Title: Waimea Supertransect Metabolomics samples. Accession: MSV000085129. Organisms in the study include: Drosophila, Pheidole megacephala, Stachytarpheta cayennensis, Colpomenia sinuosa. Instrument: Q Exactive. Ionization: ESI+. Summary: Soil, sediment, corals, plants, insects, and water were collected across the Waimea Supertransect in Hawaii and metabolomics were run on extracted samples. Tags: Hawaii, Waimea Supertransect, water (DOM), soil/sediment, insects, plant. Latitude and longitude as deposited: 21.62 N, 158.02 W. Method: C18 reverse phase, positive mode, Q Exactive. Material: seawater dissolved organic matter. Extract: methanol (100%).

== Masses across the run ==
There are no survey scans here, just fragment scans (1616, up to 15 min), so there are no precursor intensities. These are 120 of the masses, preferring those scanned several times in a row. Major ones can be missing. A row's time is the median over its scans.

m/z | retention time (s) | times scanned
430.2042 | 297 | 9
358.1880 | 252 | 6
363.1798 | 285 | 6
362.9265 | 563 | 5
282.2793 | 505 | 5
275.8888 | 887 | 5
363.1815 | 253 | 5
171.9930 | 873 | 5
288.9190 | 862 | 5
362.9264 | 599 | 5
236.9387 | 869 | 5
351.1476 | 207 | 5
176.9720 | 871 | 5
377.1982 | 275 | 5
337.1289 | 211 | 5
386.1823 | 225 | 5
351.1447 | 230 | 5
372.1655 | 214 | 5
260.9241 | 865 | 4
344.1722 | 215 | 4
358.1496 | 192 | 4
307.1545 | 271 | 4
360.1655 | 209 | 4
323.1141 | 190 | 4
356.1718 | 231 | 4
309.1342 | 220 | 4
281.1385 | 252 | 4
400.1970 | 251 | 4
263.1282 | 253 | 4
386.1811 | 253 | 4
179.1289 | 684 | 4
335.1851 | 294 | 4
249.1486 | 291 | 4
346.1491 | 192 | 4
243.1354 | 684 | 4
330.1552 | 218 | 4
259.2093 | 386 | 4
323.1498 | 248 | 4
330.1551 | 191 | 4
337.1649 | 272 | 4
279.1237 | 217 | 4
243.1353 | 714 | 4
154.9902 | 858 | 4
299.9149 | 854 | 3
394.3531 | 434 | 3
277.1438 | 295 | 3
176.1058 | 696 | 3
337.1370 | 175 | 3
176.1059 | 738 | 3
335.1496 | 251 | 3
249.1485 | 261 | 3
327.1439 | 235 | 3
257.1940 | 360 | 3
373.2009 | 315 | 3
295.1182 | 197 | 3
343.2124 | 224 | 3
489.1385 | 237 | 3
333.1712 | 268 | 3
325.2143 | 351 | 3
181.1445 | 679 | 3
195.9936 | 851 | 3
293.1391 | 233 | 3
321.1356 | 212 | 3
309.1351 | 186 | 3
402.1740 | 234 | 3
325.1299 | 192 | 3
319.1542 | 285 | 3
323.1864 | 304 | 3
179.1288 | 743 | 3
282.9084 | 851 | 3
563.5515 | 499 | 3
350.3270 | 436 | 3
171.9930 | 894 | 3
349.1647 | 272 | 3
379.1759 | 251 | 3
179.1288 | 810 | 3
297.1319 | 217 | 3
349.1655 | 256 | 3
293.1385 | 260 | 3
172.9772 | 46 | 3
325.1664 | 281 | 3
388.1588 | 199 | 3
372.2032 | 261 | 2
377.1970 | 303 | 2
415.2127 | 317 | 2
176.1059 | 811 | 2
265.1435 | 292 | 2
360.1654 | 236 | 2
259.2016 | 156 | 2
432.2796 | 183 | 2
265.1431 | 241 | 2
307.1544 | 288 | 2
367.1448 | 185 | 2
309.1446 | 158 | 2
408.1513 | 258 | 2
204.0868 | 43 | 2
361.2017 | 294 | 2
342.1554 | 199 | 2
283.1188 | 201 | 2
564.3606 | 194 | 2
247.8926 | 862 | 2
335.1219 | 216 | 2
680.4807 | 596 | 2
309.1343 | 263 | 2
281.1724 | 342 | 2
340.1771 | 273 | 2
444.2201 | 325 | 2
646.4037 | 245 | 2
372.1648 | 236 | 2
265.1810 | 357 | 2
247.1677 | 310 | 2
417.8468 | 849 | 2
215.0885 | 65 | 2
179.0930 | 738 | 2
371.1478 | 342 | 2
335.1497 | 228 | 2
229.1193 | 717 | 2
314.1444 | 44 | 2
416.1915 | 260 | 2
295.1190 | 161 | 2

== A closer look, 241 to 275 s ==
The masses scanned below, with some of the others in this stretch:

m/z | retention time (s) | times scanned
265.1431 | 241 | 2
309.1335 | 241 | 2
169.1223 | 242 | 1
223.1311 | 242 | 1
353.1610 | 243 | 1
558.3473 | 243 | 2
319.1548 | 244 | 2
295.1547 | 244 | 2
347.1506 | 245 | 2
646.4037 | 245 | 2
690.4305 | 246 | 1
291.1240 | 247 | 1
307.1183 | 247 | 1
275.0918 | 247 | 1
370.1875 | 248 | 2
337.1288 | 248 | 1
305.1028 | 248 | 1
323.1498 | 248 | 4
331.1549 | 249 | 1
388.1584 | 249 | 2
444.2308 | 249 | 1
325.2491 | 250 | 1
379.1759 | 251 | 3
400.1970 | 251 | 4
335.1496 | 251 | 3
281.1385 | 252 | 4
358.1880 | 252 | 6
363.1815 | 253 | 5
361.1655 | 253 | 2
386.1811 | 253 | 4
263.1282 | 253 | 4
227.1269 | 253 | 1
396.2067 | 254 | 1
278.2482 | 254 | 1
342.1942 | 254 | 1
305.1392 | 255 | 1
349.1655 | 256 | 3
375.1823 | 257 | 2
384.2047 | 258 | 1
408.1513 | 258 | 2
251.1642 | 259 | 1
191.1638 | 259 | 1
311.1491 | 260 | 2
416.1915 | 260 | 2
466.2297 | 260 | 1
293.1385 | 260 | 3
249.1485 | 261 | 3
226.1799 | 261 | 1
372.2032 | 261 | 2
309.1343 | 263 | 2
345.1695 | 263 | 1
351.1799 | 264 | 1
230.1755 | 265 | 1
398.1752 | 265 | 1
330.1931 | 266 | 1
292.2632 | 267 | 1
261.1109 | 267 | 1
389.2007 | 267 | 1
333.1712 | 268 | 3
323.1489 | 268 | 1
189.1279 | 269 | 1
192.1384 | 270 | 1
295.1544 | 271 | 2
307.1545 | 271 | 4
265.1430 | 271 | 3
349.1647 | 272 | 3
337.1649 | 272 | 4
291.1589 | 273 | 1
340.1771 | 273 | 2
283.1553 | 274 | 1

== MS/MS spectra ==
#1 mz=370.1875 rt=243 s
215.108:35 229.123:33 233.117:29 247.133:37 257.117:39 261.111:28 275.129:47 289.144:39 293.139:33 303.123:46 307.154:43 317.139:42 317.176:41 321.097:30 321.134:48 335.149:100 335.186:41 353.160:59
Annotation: Likely formula C18H24O7 ([M+NH4]+, ion C18H28NO7+).
Annotated peaks:
- m/z 229.123 C15H17O2+
- m/z 233.117 C14H17O3+
- m/z 247.133 C15H19O3+
- m/z 257.117 C16H17O3+
- m/z 275.129 C16H19O4+
- m/z 289.144 C17H21O4+
- m/z 293.139 C16H21O5+
- m/z 303.123 C17H19O5+
- m/z 307.154 C17H23O5+
- m/z 317.139 C18H21O5+
- m/z 321.134 C17H21O6+
- m/z 335.149 C18H23O6+
- m/z 353.160 C18H25O7+

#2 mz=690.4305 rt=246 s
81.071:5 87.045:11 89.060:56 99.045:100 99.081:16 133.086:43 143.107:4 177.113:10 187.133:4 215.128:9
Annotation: Likely formula C31H60O15 ([M+NH4]+, ion C31H64NO15+). Class: Organooxygen compounds.
Possible structures for C31H60O15 [M+NH4]+ (probability):
- 0.19 C#CCOCCOCCOCCOCCOCCOCCOCCOCCOCCOCCOCCOCCOCCOCCO
- 0.06 C=CC(=O)OCCOCCOCCOCCOCCOCCOCCOCCOCCOCCOCCOCCOCCOCC
- 0.75 something else
Annotated peaks:
- m/z 81.071 C6H9+
- m/z 87.045 C4H7O2+
- m/z 89.060 C4H9O2+
- m/z 99.045 C5H7O2+
- m/z 99.081 C6H11O+
- m/z 133.086 C6H13O3+
- m/z 143.107 C8H15O2+
- m/z 177.113 C8H17O4+
- m/z 187.133 C10H19O3+

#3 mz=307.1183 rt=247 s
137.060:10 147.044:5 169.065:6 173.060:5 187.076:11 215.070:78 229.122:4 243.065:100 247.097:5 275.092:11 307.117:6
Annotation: Composition C16H19O6+; not identified further.
Annotated peaks:
- m/z 137.060 C8H9O2+
- m/z 147.044 C9H7O2+
- m/z 169.065 C12H9O+
- m/z 173.060 C11H9O2+
- m/z 187.076 C12H11O2+
- m/z 215.070 C13H11O3+
- m/z 229.122 C15H17O2+
- m/z 243.065 C14H11O4+
- m/z 247.097 C14H15O4+
- m/z 275.092 C15H15O5+
- m/z 307.117 precursor

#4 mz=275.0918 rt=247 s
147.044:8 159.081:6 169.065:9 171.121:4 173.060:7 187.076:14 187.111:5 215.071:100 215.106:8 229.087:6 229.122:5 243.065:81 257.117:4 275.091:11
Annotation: Composition C15H15O5+; not identified further.
Annotated peaks:
- m/z 147.044 C9H7O2+
- m/z 159.081 C11H11O+
- m/z 169.065 C12H9O+
- m/z 173.060 C11H9O2+
- m/z 187.076 C12H11O2+
- m/z 215.071 C13H11O3+
- m/z 229.087 C14H13O3+
- m/z 243.065 C14H11O4+
- m/z 275.091 precursor

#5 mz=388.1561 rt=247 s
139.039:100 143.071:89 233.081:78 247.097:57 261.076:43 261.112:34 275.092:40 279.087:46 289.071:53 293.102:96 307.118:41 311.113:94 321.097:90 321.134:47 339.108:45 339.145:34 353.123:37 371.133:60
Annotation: Likely metal adduct ion.

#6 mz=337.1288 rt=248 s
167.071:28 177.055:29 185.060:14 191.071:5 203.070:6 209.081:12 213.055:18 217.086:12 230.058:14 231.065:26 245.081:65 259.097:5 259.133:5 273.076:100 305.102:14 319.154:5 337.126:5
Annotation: Likely formula C17H20O7 ([M+H]+, ion C17H21O7+).
Annotated peaks:
- m/z 167.071 C9H11O3+
- m/z 177.055 C10H9O3+
- m/z 185.060 C12H9O2+
- m/z 191.071 C11H11O3+
- m/z 203.070 C12H11O3+
- m/z 209.081 C11H13O4+
- m/z 217.086 C13H13O3+
- m/z 230.058 C13H10O4+•
- m/z 231.065 C13H11O4+
- m/z 245.081 C14H13O4+
- m/z 259.097 C15H15O4+
- m/z 259.133 C16H19O3+
- m/z 273.076 C15H13O5+
- m/z 305.102 C16H17O6+
- m/z 337.126 precursor

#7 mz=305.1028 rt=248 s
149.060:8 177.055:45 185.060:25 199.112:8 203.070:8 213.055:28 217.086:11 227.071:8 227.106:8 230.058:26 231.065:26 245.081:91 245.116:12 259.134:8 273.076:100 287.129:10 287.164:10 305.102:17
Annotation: Composition C16H17O6+; not identified further.
Annotated peaks:
- m/z 149.060 C9H9O2+
- m/z 177.055 C10H9O3+
- m/z 185.060 C12H9O2+
- m/z 199.112 C14H15O+
- m/z 203.070 C12H11O3+
- m/z 213.055 C13H9O3+
- m/z 227.071 C14H11O3+
- m/z 230.058 C13H10O4+•
- m/z 231.065 C13H11O4+
- m/z 245.081 C14H13O4+
- m/z 273.076 C15H13O5+
- m/z 305.102 precursor

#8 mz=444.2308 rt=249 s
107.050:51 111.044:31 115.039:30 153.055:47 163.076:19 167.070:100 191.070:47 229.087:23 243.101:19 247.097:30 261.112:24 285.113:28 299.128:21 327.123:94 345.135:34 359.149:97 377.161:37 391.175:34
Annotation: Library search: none. Formula: undetermined. By mass alone: 115.039 C5H7O3+, 107.050 C7H7O+.

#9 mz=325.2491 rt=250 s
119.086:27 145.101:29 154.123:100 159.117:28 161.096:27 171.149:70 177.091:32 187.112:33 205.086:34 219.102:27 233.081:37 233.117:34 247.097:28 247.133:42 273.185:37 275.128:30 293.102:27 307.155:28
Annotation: Composition C18H33N2O3+; not identified further. This scan alone may not settle the call. Much of the strong signal is not assigned to this ion.

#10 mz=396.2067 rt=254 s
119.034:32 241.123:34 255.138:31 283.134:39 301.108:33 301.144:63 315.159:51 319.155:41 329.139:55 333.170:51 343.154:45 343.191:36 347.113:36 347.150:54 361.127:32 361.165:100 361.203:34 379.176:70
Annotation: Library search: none. Formula: undetermined.

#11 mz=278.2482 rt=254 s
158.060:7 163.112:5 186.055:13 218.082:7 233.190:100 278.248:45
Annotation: Tentative composition C18H32NO+. This scan alone may not settle the call.
Annotated peaks:
- m/z 163.112 C11H15O+
- m/z 233.190 C16H25O+
- m/z 278.248 precursor

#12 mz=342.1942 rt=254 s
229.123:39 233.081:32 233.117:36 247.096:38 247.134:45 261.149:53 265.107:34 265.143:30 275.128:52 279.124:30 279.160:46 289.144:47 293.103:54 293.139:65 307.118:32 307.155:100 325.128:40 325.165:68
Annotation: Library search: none. Formula: undetermined.

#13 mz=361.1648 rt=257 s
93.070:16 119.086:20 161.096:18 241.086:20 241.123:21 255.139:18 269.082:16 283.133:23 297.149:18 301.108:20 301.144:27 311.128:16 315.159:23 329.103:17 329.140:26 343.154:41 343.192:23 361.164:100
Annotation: Composition C20H25O6+; not identified further.
Annotated peaks:
- m/z 93.070 C7H9+
- m/z 119.086 C9H11+
- m/z 161.096 C11H13O+
- m/z 241.086 C15H13O3+
- m/z 241.123 C16H17O2+
- m/z 255.139 C17H19O2+
- m/z 283.133 C18H19O3+
- m/z 297.149 C19H21O3+
- m/z 301.108 C17H17O5+
- m/z 301.144 C18H21O4+
- m/z 311.128 C19H19O4+
- m/z 315.159 C19H23O4+
- m/z 329.140 C19H21O5+
- m/z 343.154 C20H23O5+
- m/z 361.164 precursor

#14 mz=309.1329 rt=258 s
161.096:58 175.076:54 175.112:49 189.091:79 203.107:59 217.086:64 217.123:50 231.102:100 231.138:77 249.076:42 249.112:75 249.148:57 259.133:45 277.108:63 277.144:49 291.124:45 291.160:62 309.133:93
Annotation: Composition C16H21O6+; not identified further.
Annotated peaks:
- m/z 161.096 C11H13O+
- m/z 175.076 C11H11O2+
- m/z 175.112 C12H15O+
- m/z 189.091 C12H13O2+
- m/z 203.107 C13H15O2+
- m/z 217.086 C13H13O3+
- m/z 217.123 C14H17O2+
- m/z 231.102 C14H15O3+
- m/z 231.138 C15H19O2+
- m/z 249.076 C13H13O5+
- m/z 277.108 C15H17O5+
- m/z 291.124 C16H19O5+
- m/z 309.133 precursor

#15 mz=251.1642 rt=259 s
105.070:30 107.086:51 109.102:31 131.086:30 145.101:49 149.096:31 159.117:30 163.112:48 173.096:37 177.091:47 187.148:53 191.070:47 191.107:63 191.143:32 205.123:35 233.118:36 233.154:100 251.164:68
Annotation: Likely formula C15H22O3 ([M+H]+, ion C15H23O3+).
Annotated peaks:
- m/z 105.070 C8H9+
- m/z 107.086 C8H11+
- m/z 109.102 C8H13+
- m/z 131.086 C10H11+
- m/z 145.101 C11H13+
- m/z 149.096 C10H13O+
- m/z 159.117 C12H15+
- m/z 163.112 C11H15O+
- m/z 173.096 C12H13O+
- m/z 177.091 C11H13O2+
- m/z 187.148 C14H19+
- m/z 191.107 C12H15O2+
- m/z 191.143 C13H19O+
- m/z 205.123 C13H17O2+
- m/z 233.154 C15H21O2+
- m/z 251.164 precursor

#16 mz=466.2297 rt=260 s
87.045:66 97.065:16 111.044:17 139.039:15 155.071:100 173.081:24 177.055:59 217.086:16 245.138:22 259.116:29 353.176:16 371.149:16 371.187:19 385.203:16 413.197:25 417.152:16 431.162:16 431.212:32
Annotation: Tentative composition C20H36NO11+. This scan alone may not settle the call.
Possible structures for C20H32O11 [M+NH4]+ (probability):
- 0.18 CC(O)CC(=O)OC(C)CC(=O)OC(C)CC(=O)OC(C)CC(=O)OC(C)CC(=O)O
- 0.82 something else
Annotated peaks:
- m/z 87.045 C4H7O2+
- m/z 97.065 C6H9O+
- m/z 111.044 C6H7O2+
- m/z 139.039 C7H7O3+
- m/z 155.071 C8H11O3+
- m/z 173.081 C8H13O4+
- m/z 177.055 C10H9O3+
- m/z 217.086 C13H13O3+
- m/z 245.138 C12H21O5+

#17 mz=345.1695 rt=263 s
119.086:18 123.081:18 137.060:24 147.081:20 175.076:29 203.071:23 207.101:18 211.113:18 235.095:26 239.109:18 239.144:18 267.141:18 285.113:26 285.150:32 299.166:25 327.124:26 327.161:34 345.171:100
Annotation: Composition C20H25O5+; not identified further.
Annotated peaks:
- m/z 119.086 C9H11+
- m/z 123.081 C8H11O+
- m/z 137.060 C8H9O2+
- m/z 147.081 C10H11O+
- m/z 175.076 C11H11O2+
- m/z 203.071 C12H11O3+
- m/z 211.113 C15H15O+
- m/z 239.144 C17H19O+
- m/z 285.113 C17H17O4+
- m/z 285.150 C18H21O3+
- m/z 299.166 C19H23O3+
- m/z 327.161 C20H23O4+
- m/z 345.171 precursor

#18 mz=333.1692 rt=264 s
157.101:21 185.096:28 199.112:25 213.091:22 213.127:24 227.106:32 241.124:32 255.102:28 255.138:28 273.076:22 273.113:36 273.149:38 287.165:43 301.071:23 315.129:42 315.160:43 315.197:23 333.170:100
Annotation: Composition C19H25O5+; not identified further.
Annotated peaks:
- m/z 157.101 C12H13+
- m/z 185.096 C13H13O+
- m/z 199.112 C14H15O+
- m/z 213.091 C14H13O2+
- m/z 213.127 C15H17O+
- m/z 241.124 C16H17O2+
- m/z 255.102 C16H15O3+
- m/z 255.138 C17H19O2+
- m/z 273.113 C16H17O4+
- m/z 273.149 C17H21O3+
- m/z 287.165 C18H23O3+
- m/z 315.160 C19H23O4+
- m/z 333.170 precursor

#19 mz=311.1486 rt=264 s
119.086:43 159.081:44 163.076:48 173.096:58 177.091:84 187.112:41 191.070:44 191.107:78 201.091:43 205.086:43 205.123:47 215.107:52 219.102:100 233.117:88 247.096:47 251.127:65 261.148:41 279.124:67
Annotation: Likely formula C16H22O6 ([M+H]+, ion C16H23O6+).
Annotated peaks:
- m/z 119.086 C9H11+
- m/z 159.081 C11H11O+
- m/z 163.076 C10H11O2+
- m/z 173.096 C12H13O+
- m/z 177.091 C11H13O2+
- m/z 187.112 C13H15O+
- m/z 191.070 C11H11O3+
- m/z 191.107 C12H15O2+
- m/z 201.091 C13H13O2+
- m/z 205.086 C12H13O3+
- m/z 205.123 C13H17O2+
- m/z 215.107 C14H15O2+
- m/z 219.102 C13H15O3+
- m/z 233.117 C14H17O3+
- m/z 279.124 C15H19O5+

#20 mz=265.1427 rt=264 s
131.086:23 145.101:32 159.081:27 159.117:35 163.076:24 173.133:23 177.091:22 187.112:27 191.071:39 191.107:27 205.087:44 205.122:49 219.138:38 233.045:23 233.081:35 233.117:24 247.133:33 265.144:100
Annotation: Composition C15H21O4+; not identified further.
Annotated peaks:
- m/z 131.086 C10H11+
- m/z 145.101 C11H13+
- m/z 159.081 C11H11O+
- m/z 159.117 C12H15+
- m/z 163.076 C10H11O2+
- m/z 173.133 C13H17+
- m/z 177.091 C11H13O2+
- m/z 187.112 C13H15O+
- m/z 191.071 C11H11O3+
- m/z 191.107 C12H15O2+
- m/z 205.087 C12H13O3+
- m/z 205.122 C13H17O2+
- m/z 219.138 C14H19O2+
- m/z 233.117 C14H17O3+
- m/z 247.133 C15H19O3+
- m/z 265.144 precursor

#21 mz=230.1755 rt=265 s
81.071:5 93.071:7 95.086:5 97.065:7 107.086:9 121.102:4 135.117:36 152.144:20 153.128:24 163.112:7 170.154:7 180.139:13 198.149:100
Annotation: Likely formula C12H23NO3 ([M+H]+, ion C12H24NO3+).
Annotated peaks:
- m/z 81.071 C6H9+
- m/z 93.071 C7H9+
- m/z 95.086 C7H11+
- m/z 97.065 C6H9O+
- m/z 107.086 C8H11+
- m/z 121.102 C9H13+
- m/z 135.117 C10H15+
- m/z 152.144 C10H18N+
- m/z 153.128 C10H17O+
- m/z 163.112 C11H15O+
- m/z 170.154 C10H20NO+
- m/z 180.139 C11H18NO+
- m/z 198.149 C11H20NO2+

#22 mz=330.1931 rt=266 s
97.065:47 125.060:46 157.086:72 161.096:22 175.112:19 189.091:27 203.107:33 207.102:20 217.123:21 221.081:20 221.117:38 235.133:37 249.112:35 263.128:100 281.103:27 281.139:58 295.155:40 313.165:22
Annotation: Composition C16H28NO6+; not identified further.
Annotated peaks:
- m/z 97.065 C6H9O+
- m/z 125.060 C7H9O2+
- m/z 157.086 C8H13O3+
- m/z 161.096 C11H13O+
- m/z 175.112 C12H15O+
- m/z 203.107 C13H15O2+
- m/z 217.123 C14H17O2+
- m/z 221.117 C13H17O3+
- m/z 235.133 C14H19O3+
- m/z 249.112 C14H17O4+
- m/z 263.128 C15H19O4+
- m/z 281.139 C15H21O5+
- m/z 295.155 C16H23O5+
- m/z 313.165 C16H25O6+

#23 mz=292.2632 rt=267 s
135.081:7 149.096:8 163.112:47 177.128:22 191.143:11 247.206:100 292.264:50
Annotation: Composition C19H34NO+; not identified further. Class: Benzene and substituted derivatives.
Annotated peaks:
- m/z 135.081 C9H11O+
- m/z 149.096 C10H13O+
- m/z 163.112 C11H15O+
- m/z 177.128 C12H17O+
- m/z 191.143 C13H19O+
- m/z 247.206 C17H27O+
- m/z 292.264 precursor

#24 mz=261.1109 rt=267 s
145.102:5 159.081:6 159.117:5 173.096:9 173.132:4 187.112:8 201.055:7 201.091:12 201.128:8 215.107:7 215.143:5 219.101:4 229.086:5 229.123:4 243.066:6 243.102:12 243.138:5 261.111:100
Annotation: Tentative composition C13H18NaO4+.
Annotated peaks:
- m/z 145.102 C11H13+
- m/z 159.081 C11H11O+
- m/z 159.117 C12H15+
- m/z 173.096 C12H13O+
- m/z 187.112 C13H15O+
- m/z 201.091 C13H13O2+
- m/z 219.101 C11H16NaO3+
- m/z 261.111 precursor

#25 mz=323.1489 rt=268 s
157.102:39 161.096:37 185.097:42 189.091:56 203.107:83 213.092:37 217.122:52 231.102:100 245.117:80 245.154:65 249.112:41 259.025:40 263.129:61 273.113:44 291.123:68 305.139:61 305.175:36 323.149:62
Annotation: Composition C17H23O6+; not identified further.
Annotated peaks:
- m/z 157.102 C12H13+
- m/z 161.096 C11H13O+
- m/z 185.097 C13H13O+
- m/z 189.091 C12H13O2+
- m/z 203.107 C13H15O2+
- m/z 213.092 C14H13O2+
- m/z 231.102 C14H15O3+
- m/z 245.117 C15H17O3+
- m/z 245.154 C16H21O2+
- m/z 263.129 C15H19O4+
- m/z 273.113 C16H17O4+
- m/z 291.123 C16H19O5+
- m/z 305.139 C17H21O5+
- m/z 323.149 precursor

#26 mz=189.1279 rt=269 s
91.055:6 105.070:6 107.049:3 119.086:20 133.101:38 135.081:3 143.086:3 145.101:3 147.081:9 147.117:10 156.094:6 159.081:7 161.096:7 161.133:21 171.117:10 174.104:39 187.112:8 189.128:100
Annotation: Composition C13H17O+; not identified further.
Annotated peaks:
- m/z 91.055 C7H7+
- m/z 105.070 C8H9+
- m/z 107.049 C7H7O+
- m/z 119.086 C9H11+
- m/z 133.101 C10H13+
- m/z 135.081 C9H11O+
- m/z 143.086 C11H11+
- m/z 145.101 C11H13+
- m/z 147.081 C10H11O+
- m/z 147.117 C11H15+
- m/z 156.094 C12H12+•
- m/z 159.081 C11H11O+
- m/z 161.096 C11H13O+
- m/z 161.133 C12H17+
- m/z 171.117 C13H15+
- m/z 174.104 C12H14O+•
- m/z 189.128 precursor

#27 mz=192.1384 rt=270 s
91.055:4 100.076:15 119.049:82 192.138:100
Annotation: DEET, CCN(CC)C(=O)c1cccc(C)c1; C12H17NO, [M+H]+. No standard was run. Class: Benzene and substituted derivatives.
Possible structures for C12H17NO [M+H]+ (probability):
- 0.94 DEET, CCN(CC)C(=O)c1cccc(C)c1
- 0.06 something else
Annotated peaks:
- m/z 91.055 C7H7+ from *c1cccc(C)c1
- m/z 100.076 C5H10NO+ from *C(=O)N(CC)CC
- m/z 119.049 C8H7O+ from *C(=O)c1cccc(C)c1
- m/z 192.138 precursor

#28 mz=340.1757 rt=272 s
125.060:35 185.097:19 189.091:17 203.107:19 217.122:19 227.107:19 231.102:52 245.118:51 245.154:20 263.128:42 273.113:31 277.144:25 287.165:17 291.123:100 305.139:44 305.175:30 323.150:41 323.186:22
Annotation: Likely formula C17H22O6 ([M+NH4]+, ion C17H26NO6+).
Annotated peaks:
- m/z 125.060 C7H9O2+
- m/z 185.097 C13H13O+
- m/z 189.091 C12H13O2+
- m/z 203.107 C13H15O2+
- m/z 227.107 C15H15O2+
- m/z 231.102 C14H15O3+
- m/z 245.118 C15H17O3+
- m/z 245.154 C16H21O2+
- m/z 263.128 C15H19O4+
- m/z 273.113 C16H17O4+
- m/z 277.144 C16H21O4+
- m/z 291.123 C16H19O5+
- m/z 305.139 C17H21O5+
- m/z 323.150 C17H23O6+

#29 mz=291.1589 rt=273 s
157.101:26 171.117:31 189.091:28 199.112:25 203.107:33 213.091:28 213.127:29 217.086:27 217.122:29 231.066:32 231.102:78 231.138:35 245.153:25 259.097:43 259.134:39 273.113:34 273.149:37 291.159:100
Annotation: Composition C17H23O4+; not identified further.
Annotated peaks:
- m/z 157.101 C12H13+
- m/z 171.117 C13H15+
- m/z 189.091 C12H13O2+
- m/z 199.112 C14H15O+
- m/z 203.107 C13H15O2+
- m/z 213.091 C14H13O2+
- m/z 213.127 C15H17O+
- m/z 231.102 C14H15O3+
- m/z 259.134 C16H19O3+
- m/z 273.149 C17H21O3+
- m/z 291.159 precursor

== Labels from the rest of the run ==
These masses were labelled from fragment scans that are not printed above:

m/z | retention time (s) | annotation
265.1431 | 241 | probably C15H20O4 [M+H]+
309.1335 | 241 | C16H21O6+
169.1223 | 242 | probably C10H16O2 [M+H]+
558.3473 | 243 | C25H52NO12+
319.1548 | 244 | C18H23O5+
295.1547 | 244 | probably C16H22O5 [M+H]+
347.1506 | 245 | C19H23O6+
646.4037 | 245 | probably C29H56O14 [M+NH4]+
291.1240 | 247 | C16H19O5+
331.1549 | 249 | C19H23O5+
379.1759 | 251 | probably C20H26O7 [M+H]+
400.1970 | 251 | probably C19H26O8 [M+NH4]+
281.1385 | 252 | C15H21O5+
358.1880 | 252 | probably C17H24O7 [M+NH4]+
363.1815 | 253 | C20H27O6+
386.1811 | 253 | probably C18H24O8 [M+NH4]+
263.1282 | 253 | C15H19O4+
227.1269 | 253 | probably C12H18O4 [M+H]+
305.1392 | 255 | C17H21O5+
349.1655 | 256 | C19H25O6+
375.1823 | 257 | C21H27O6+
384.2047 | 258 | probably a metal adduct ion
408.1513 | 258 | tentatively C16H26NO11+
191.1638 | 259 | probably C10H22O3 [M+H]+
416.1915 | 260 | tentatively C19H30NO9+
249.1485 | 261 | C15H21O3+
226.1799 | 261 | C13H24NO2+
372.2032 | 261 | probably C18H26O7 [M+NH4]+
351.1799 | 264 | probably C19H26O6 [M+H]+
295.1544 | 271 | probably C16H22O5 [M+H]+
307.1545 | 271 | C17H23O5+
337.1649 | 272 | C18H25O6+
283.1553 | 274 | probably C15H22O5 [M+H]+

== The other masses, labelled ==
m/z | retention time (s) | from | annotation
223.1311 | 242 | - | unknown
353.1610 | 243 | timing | probably [M+H]+ of the molecule that gives 370.1875 (C18H24O7)
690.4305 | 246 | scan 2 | probably C31H60O15 [M+NH4]+
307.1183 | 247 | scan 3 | C16H19O6+
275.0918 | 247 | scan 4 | C15H15O5+
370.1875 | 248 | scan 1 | probably C18H24O7 [M+NH4]+
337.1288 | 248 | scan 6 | probably C17H20O7 [M+H]+
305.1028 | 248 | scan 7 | C16H17O6+
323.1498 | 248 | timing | probably [M+H-H2O]+ of the molecule that gives 358.1880 (C17H24O7)
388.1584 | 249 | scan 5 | probably a metal adduct ion
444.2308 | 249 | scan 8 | unknown
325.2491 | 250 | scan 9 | probably C18H33N2O3+ (the spectrum may be mixed)
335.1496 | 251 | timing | probably [M+H-H2O]+ of the molecule that gives 370.1875 (C18H24O7)
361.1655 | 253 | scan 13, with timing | probably [M+H-H2O]+ of the molecule that gives 379.1759 (C20H26O7)
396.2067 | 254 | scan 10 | unknown
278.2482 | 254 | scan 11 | tentatively C18H32NO+
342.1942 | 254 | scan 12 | unknown
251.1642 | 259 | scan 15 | probably C15H22O3 [M+H]+
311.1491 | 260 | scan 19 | probably C16H22O6 [M+H]+
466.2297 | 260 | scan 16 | tentatively C20H36NO11+
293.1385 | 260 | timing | probably [M+H-H2O]+ of the molecule that gives 311.1491 (C16H22O6)
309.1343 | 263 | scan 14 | C16H21O6+
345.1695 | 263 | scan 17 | C20H25O5+
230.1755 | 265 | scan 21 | probably C12H23NO3 [M+H]+
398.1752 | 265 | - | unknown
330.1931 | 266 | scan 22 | C16H28NO6+
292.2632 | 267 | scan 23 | C19H34NO+
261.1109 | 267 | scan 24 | tentatively C13H18NaO4+
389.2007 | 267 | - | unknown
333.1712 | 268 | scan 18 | C19H25O5+
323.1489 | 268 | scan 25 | C17H23O6+
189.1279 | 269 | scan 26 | C13H17O+
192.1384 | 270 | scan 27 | DEET, C12H17NO [M+H]+
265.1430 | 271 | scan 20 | C15H21O4+
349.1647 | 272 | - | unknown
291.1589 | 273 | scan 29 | C17H23O4+
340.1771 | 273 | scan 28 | probably C17H22O6 [M+NH4]+

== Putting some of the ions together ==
- At 248 s, 3 masses probably come from one molecule, C18H24O7: 370.1875 [M+NH4]+, 353.1610 [M+H]+ and 335.1496 [M+H-H2O]+.
- At 251 s, 2 masses probably come from one molecule, C20H26O7: 379.1759 [M+H]+ and 361.1655 [M+H-H2O]+.
- At 252 s, 2 masses probably come from one molecule, C17H24O7: 358.1880 [M+NH4]+ and 323.1498 [M+H-H2O]+.
- At 260 s, 2 masses probably come from one molecule, C16H22O6: 311.1491 [M+H]+ and 293.1385 [M+H-H2O]+.